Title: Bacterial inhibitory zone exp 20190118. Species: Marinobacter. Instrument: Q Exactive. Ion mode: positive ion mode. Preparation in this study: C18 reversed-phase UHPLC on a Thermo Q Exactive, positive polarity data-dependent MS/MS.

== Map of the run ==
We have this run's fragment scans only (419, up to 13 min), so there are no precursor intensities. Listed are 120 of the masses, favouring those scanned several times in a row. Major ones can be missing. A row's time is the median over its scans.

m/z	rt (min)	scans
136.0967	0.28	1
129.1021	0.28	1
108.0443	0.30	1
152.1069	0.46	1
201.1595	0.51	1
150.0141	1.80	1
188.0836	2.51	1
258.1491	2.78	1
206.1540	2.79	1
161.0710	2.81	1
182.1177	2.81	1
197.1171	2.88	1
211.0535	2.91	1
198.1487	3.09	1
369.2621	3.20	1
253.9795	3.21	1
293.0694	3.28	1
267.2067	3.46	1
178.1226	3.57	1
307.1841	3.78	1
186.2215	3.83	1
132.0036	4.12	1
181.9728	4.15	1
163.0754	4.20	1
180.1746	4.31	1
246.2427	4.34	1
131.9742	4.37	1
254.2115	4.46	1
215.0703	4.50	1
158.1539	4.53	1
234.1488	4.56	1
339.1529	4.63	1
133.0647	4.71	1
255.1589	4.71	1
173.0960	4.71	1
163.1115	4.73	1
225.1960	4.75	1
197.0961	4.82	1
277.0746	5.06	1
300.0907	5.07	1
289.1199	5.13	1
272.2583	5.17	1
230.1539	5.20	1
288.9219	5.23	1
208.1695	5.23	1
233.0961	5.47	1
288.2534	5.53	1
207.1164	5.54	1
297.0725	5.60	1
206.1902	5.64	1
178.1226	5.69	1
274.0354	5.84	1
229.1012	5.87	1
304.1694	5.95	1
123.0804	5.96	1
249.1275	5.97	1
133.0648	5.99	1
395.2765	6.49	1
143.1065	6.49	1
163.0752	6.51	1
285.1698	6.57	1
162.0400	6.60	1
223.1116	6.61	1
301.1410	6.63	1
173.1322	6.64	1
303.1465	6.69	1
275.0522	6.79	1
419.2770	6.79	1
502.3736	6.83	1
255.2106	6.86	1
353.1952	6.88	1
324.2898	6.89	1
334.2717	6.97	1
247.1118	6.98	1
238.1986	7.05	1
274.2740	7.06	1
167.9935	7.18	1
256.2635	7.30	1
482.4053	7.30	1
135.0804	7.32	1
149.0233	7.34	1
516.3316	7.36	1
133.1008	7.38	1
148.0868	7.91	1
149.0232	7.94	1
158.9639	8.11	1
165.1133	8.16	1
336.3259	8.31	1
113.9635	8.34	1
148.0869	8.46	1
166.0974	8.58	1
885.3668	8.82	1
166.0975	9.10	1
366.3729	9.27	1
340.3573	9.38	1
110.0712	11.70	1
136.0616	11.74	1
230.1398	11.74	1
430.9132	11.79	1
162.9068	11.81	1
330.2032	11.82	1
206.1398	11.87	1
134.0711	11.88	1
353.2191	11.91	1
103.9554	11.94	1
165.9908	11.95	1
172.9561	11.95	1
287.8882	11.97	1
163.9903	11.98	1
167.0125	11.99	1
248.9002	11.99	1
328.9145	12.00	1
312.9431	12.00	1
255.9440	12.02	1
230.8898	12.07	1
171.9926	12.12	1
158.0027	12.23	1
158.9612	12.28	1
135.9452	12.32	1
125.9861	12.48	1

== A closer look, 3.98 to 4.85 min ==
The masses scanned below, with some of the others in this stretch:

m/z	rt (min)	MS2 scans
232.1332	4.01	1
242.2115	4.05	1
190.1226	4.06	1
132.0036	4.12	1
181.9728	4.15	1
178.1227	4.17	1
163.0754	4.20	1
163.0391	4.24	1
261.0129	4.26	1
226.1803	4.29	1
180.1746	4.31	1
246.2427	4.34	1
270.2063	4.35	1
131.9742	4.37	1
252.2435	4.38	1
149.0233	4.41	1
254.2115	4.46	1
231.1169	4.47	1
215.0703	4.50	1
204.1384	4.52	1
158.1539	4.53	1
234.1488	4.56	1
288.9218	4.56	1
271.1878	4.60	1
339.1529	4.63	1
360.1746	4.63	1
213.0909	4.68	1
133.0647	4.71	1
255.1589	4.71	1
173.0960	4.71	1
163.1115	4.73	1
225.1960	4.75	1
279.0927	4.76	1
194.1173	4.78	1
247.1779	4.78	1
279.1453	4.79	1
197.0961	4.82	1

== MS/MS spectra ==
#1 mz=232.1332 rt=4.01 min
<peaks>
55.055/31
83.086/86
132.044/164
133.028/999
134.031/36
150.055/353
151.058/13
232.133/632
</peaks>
C14H18NO2+; most likely C14H17NO2 as [M+H]+. No structure assigned. Estimated probability 0.99.
Peak assignments:
- 83.086 C6H11+ (loss of C8H7NO2)
- 132.044 C8H6NO+ (loss of C6H12O)
- 133.028 C8H5O2+ (loss of C6H13N)
- 150.055 C8H8NO2+ (loss of C6H10)
- 232.133 C14H18NO2+ (precursor)
Ranked candidates for C14H17NO2 [M+H]+:
- 3-(cyclohexylamino)-3H-2-benzofuran-1-one, O=C1OC(NC2CCCCC2)c2ccccc21: 0.31
- 2-cyclohexyl-3-hydroxy-3H-isoindol-1-one, O=C1c2ccccc2C(O)N1C1CCCCC1: 0.03
- something else: 0.66

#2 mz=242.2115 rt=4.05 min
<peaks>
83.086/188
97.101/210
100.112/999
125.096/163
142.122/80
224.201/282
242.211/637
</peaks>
C14H28NO2+; most likely C14H27NO2 as [M+H]+. No structure assigned. Estimated probability 0.93.
Peak assignments:
- 83.086 C6H11+ (loss of C8H17NO2)
- 97.101 C7H13+ (loss of C7H15NO2)
- 100.112 C6H14N+ (loss of C8H14O2)
- 125.096 C8H13O+ (loss of C6H15NO)
- 142.122 C8H16NO+ (loss of C6H12O)
- 224.201 C14H26NO+ (loss of H2O)
- 242.211 C14H28NO2+ (precursor)
Ranked candidates for C14H27NO2 [M+H]+:
- O=C(CCCCCCCO)NC1CCCCC1 (in silico): 0.15
- something else: 0.85

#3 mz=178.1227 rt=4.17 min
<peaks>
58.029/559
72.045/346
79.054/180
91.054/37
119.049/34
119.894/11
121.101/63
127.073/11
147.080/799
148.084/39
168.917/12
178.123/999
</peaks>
C11H16NO+; most likely C11H15NO as [M+H]+. No structure assigned. Estimated probability 0.97.
Peak assignments:
- 58.029 C2H4NO+ (loss of C9H12)
- 72.045 C3H6NO+ (loss of C8H10)
- 79.054 C6H7+ (loss of C5H9NO)
- 91.054 C7H7+ (loss of C4H9NO)
- 119.049 C8H7O+ (loss of C3H9N)
- 121.101 C9H13+ (loss of C2H3NO)
- 147.080 C10H11O+ (loss of CH5N)
- 178.123 C11H16NO+ (precursor)
Ranked candidates for C11H15NO [M+H]+:
- N-methyl-4-propylbenzamide, CCCc1ccc(C(=O)NC)cc1: 0.10
- N-methyl-4-propan-2-ylbenzamide, CNC(=O)c1ccc(C(C)C)cc1: 0.04
- something else: 0.86

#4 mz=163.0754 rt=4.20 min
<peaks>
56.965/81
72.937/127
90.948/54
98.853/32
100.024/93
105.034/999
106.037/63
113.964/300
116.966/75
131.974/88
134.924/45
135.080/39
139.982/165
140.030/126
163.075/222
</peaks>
The ion is C10H11O2+. Estimated probability 0.92.
Peak assignments:
- 105.034 C7H5O+ (loss of C3H6O)
- 163.075 C10H11O2+ (precursor)

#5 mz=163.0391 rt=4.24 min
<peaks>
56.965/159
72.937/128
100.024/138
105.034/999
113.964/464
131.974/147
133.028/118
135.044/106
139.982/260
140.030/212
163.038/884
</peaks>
Best ion formula, uncertain: C9H7O3+.

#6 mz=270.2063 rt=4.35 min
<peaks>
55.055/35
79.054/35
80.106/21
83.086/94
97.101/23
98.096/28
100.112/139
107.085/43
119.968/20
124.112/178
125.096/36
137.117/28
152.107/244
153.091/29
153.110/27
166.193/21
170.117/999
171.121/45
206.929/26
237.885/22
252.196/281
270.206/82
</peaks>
C15H28NO3+; most likely C15H27NO3 as [M+H]+. No structure assigned. Estimated probability 0.97.
Peak assignments:
- 83.086 C6H11+ (loss of C9H17NO3)
- 100.112 C6H14N+ (loss of C9H14O3)
- 107.085 C8H11+ (loss of C7H17NO3)
- 124.112 C8H14N+ (loss of C7H14O3)
- 152.107 C9H14NO+ (loss of C6H14O2)
- 170.117 C9H16NO2+ (loss of C6H12O)
- 252.196 C15H26NO2+ (loss of H2O)
- 270.206 C15H28NO3+ (precursor)

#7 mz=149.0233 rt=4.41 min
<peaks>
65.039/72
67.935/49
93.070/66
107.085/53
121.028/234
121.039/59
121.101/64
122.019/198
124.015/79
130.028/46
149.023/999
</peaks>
The ion is C8H5O3+.

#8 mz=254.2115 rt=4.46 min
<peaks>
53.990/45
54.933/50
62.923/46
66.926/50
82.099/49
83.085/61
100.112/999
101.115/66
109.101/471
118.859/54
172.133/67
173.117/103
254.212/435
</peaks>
The ion is C15H28NO2+. Estimated probability 0.99.
Peak assignments:
- 83.085 C6H11+ (loss of C9H17NO2)
- 100.112 C6H14N+ (loss of C9H14O2)
- 109.101 C8H13+ (loss of C7H15NO2)
- 172.133 C9H18NO2+ (loss of C6H10)
- 254.212 C15H28NO2+ (precursor)

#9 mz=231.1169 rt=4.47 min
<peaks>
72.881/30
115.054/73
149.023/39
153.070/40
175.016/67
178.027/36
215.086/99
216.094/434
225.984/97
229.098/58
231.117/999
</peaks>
The ion is C18H15+. Estimated probability 1.00.
Peak assignments:
- 115.054 C9H7+ (loss of C9H8)
- 153.070 C12H9+ (loss of C6H6)
- 215.086 C17H11+ (loss of CH4)
- 216.094 C17H12+•
- 231.117 C18H15+ (precursor)

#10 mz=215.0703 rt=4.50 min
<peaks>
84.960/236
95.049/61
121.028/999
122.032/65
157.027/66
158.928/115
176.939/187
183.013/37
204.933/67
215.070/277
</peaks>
C13H11O3+; most likely C13H10O3 as [M+H]+. No structure assigned. Estimated probability 0.98.
Peak assignments:
- 95.049 C6H7O+ (loss of C7H4O2)
- 121.028 C7H5O2+ (loss of C6H6O)
- 215.070 C13H11O3+ (precursor)
Ranked candidates for C13H10O3 [M+H]+:
- Phenyl salicylate, O=C(Oc1ccccc1)c1ccccc1O: 0.22
- 4,4'-Dihydroxybenzophenone, O=C(c1ccc(O)cc1)c1ccc(O)cc1: 0.19
- 2,4'-Dihydroxybenzophenone, O=C(c1ccc(O)cc1)c1ccccc1O: 0.12
- 2,2'-Dihydroxybenzophenone, O=C(c1ccccc1O)c1ccccc1O: 0.08
- something else: 0.39

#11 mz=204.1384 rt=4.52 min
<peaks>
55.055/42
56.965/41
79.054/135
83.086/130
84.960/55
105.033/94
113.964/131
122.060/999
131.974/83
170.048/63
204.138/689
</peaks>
The ion is C13H18NO+. Estimated probability 0.99.
Peak assignments:
- 55.055 C4H7+ (loss of C9H11NO)
- 79.054 C6H7+ (loss of C7H11NO)
- 83.086 C6H11+ (loss of C7H7NO)
- 105.033 C7H5O+ (loss of C6H13N)
- 122.060 C7H8NO+ (loss of C6H10)
- 204.138 C13H18NO+ (precursor)

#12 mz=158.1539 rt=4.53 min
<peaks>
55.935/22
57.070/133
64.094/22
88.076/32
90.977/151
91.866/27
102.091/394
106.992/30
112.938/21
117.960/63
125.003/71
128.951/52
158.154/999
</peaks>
C9H20NO+; most likely C9H19NO as [M+H]+. No structure assigned. This scan alone may not settle the call. Estimated probability 0.83.
Peak assignments:
- 57.070 C4H9+ (loss of C5H11NO)
- 88.076 C4H10NO+ (loss of C5H10)
- 102.091 C5H12NO+ (loss of C4H8)
- 158.154 C9H20NO+ (precursor)
Ranked candidates for C9H19NO [M+H]+:
- 3-methyl-N-(2-methylpropyl)butanamide, CC(C)CNC(=O)CC(C)C: 0.05
- N-(2-methylpropyl)pentanamide, CCCCC(=O)NCC(C)C: 0.05
- N,N-dibutylformamide, CCCCN(C=O)CCCC: 0.04
- something else: 0.86

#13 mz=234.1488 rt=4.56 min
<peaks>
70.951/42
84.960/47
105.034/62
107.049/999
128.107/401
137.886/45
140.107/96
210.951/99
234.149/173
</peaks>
The ion is C14H20NO2+. Estimated probability 0.99.
Peak assignments:
- 105.034 C7H5O+ (loss of C7H15NO)
- 107.049 C7H7O+ (loss of C7H13NO)
- 128.107 C7H14NO+ (loss of C7H6O)
- 140.107 C8H14NO+ (loss of C6H6O)
- 234.149 C14H20NO2+ (precursor)

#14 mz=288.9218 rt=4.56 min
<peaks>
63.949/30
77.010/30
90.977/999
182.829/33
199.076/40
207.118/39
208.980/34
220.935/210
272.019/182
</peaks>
Likely inorganic or metal-containing ion. Estimated probability 0.65.

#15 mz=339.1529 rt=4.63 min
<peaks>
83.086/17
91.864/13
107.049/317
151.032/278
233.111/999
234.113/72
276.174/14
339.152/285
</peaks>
C20H23N2OS+; most likely C20H22N2OS as [M+H]+. No structure assigned. Estimated probability 0.99.
Peak assignments:
- 107.049 C7H7O+
- 151.032 C7H7N2S+ (loss of C13H16O)
- 233.111 C13H17N2S+ (loss of C7H6O)
- 339.152 C20H23N2OS+ (precursor)

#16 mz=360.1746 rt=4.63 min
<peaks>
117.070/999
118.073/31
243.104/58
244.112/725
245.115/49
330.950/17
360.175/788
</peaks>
C27H22N+; most likely C27H21N as [M+H]+. No structure assigned. Estimated probability 0.74.
Peak assignments:
- 117.070 C9H9+
- 244.112 C18H14N+ (loss of C9H8)
- 360.175 C27H22N+ (precursor)

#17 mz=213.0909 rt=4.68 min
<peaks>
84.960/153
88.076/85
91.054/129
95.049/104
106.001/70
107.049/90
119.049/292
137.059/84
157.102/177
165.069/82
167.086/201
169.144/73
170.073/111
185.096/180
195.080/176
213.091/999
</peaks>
The ion is C14H13O2+. Estimated probability 1.00.
Peak assignments:
- 91.054 C7H7+ (loss of C7H6O2)
- 95.049 C6H7O+ (loss of C8H6O)
- 107.049 C7H7O+ (loss of C7H6O)
- 119.049 C8H7O+ (loss of C6H6O)
- 137.059 C8H9O2+ (loss of C6H4)
- 157.102 C12H13+ (loss of C2O2)
- 165.069 C13H9+ (loss of CH4O2)
- 167.086 C13H11+ (loss of CH2O2)
- 170.073 C12H10O+•
- 185.096 C13H13O+ (loss of CO)
- 195.080 C14H11O+ (loss of H2O)
- 213.091 C14H13O2+ (precursor)

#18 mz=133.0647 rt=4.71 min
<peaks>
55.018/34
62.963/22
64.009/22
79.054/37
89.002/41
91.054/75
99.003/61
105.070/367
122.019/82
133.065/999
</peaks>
The ion is C9H9O+. Estimated probability 1.00.
Peak assignments:
- 55.018 C3H3O+ (loss of C6H6)
- 79.054 C6H7+ (loss of C3H2O)
- 91.054 C7H7+ (loss of C2H2O)
- 105.070 C8H9+ (loss of CO)
- 133.065 C9H9O+ (precursor)

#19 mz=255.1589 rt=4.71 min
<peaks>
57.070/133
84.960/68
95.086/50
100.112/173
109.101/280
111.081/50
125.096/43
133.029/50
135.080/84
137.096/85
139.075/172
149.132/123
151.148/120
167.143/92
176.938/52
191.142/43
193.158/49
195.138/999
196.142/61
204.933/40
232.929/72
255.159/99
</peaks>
C14H23O4+; most likely C14H22O4 as [M+H]+. No structure assigned. Estimated probability 0.88.
Peak assignments:
- 57.070 C4H9+ (loss of C10H14O4)
- 95.086 C7H11+ (loss of C7H12O4)
- 109.101 C8H13+ (loss of C6H10O4)
- 111.081 C7H11O+ (loss of C7H12O3)
- 125.096 C8H13O+ (loss of C6H10O3)
- 133.029 C8H5O2+
- 135.080 C9H11O+ (loss of C5H12O3)
- 137.096 C9H13O+ (loss of C5H10O3)
- 139.075 C8H11O2+ (loss of C6H12O2)
- 149.132 C11H17+ (loss of C3H6O4)
- 151.148 C11H19+ (loss of C3H4O4)
- 167.143 C11H19O+ (loss of C3H4O3)
- 191.142 C13H19O+ (loss of CH2O2 + H2O)
- 193.158 C13H21O+ (loss of CH2O3)
- 195.138 C12H19O2+ (loss of C2H4O2)
- 255.159 C14H23O4+ (precursor)

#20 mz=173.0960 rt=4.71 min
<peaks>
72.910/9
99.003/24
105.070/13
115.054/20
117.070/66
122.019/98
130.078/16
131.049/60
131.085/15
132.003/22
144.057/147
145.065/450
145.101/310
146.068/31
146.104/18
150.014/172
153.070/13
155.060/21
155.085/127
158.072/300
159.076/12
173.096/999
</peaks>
The ion is C12H13O+. Estimated probability 1.00.
Peak assignments:
- 115.054 C9H7+ (loss of C3H6O)
- 117.070 C9H9+ (loss of C3H4O)
- 131.049 C9H7O+ (loss of C3H6)
- 144.057 C10H8O+•
- 145.065 C10H9O+ (loss of C2H4)
- 145.101 C11H13+ (loss of CO)
- 155.085 C12H11+ (loss of H2O)
- 158.072 C11H10O+•
- 173.096 C12H13O+ (precursor)

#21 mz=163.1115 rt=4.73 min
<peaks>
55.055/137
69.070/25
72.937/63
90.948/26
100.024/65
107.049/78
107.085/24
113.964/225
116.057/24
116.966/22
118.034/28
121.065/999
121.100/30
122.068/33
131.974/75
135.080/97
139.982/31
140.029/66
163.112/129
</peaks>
C11H15O+; most likely C11H14O as [M+H]+. No structure assigned. Estimated probability 0.74.
Peak assignments:
- 55.055 C4H7+ (loss of C7H8O)
- 107.049 C7H7O+ (loss of C4H8)
- 121.065 C8H9O+ (loss of C3H6)
- 135.080 C9H11O+ (loss of C2H4)
- 163.112 C11H15O+ (precursor)

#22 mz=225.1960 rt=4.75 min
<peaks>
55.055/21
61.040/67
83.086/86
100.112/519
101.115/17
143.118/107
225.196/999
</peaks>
C13H24N2O, seen as [M+H]+; assigned to Dicyclohexylurea, O=C(NC1CCCCC1)NC1CCCCC1. Estimated probability 0.99.
Peak assignments:
- 55.055 C4H7+ (loss of C9H18N2O)
- 83.086 C6H11+ from *C1CCCCC1
- 100.112 C6H14N+ from *NC1CCCCC1
- 143.118 C7H15N2O+ from *NC(=O)NC1CCCCC1
- 225.196 C13H25N2O+ (precursor)
Ranked candidates for C13H24N2O [M+H]+:
- Dicyclohexylurea, O=C(NC1CCCCC1)NC1CCCCC1: 0.99
- something else: 0.01

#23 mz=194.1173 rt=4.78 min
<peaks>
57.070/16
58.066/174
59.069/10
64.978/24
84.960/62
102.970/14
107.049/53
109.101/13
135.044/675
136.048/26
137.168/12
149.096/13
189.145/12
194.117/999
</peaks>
The ion is C11H16NO2+. Estimated probability 1.00.
Peak assignments:
- 58.066 C3H8N+ (loss of C8H8O2)
- 107.049 C7H7O+ (loss of C4H9NO)
- 135.044 C8H7O2+ (loss of C3H9N)
- 194.117 C11H16NO2+ (precursor)
Ranked candidates for C11H16NO2 [M]+:
- (4-carboxyphenyl)methyl-trimethylazanium, C[N+](C)(C)Cc1ccc(C(=O)O)cc1: 0.32
- (3-carboxyphenyl)methyl-trimethylazanium, C[N+](C)(C)Cc1cccc(C(=O)O)c1: 0.05
- something else: 0.63

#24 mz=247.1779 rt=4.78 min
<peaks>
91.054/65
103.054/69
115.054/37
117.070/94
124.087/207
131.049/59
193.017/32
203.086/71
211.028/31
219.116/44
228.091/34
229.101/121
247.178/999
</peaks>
Comes out with scan 22, and together they fit one molecule, C13H24N2O, as [M+H]+ there and [M+Na]+ here. C13H24N2O, seen as [M+Na]+; assigned to Dicyclohexylurea, O=C(NC1CCCCC1)NC1CCCCC1. Another ion of the same compound would help confirm this. Estimated probability 0.93.
Peak assignments:
- 91.054 C7H7+
- 103.054 C8H7+
- 115.054 C9H7+
- 117.070 C9H9+
- 247.178 C13H24N2NaO+ (precursor)

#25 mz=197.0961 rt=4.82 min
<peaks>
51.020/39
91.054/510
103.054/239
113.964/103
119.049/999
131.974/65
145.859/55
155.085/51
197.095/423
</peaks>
The ion is C14H13O+. Estimated probability 1.00.
Peak assignments:
- 91.054 C7H7+ (loss of C7H6O)
- 103.054 C8H7+ (loss of C6H6O)
- 119.049 C8H7O+ (loss of C6H6)
- 155.085 C12H11+ (loss of C2H2O)
- 197.095 C14H13O+ (precursor)

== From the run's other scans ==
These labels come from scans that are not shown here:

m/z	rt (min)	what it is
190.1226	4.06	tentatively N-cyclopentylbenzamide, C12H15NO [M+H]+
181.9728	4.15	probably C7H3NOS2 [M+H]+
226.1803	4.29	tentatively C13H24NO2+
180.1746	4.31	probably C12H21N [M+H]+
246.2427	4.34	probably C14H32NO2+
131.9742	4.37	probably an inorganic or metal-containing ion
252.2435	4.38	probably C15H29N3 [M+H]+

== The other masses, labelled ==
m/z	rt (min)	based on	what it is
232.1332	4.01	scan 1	probably C14H17NO2 [M+H]+
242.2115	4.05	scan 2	probably C14H27NO2 [M+H]+
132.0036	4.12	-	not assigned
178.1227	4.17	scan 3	probably C11H15NO [M+H]+
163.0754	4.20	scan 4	C10H11O2+
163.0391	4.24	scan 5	tentatively C9H7O3+
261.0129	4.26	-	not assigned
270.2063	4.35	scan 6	probably C15H27NO3 [M+H]+
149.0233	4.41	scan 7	probably C8H5O3+
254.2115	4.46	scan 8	C15H28NO2+
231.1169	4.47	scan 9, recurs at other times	C18H15+ (perhaps background, or a peak's tail)
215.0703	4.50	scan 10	probably C13H10O3 [M+H]+
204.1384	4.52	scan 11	C13H18NO+
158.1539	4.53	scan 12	probably C9H19NO [M+H]+
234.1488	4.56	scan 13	C14H20NO2+
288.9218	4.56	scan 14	probably an inorganic or metal-containing ion
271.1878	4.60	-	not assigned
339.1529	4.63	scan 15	probably C20H22N2OS [M+H]+
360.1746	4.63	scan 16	probably C27H21N [M+H]+
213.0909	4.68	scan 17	C14H13O2+
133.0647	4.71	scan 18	C9H9O+
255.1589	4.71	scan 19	probably C14H22O4 [M+H]+
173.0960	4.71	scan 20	C12H13O+
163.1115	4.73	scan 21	probably C11H14O [M+H]+
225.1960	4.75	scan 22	Dicyclohexylurea, C13H24N2O [M+H]+, usually a lab contaminant
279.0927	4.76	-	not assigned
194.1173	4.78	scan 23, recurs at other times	C11H16NO2+ (perhaps background, or a peak's tail)
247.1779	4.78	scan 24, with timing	probably [M+Na]+ of the molecule that gives 225.1960 (Dicyclohexylurea), usually a lab contaminant
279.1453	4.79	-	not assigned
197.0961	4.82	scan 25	C14H13O+

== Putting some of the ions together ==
- At 4.75 min, 2 masses probably come from one molecule, Dicyclohexylurea (C13H24N2O), usually a lab contaminant: 225.1960 [M+H]+ and 247.1779 [M+Na]+.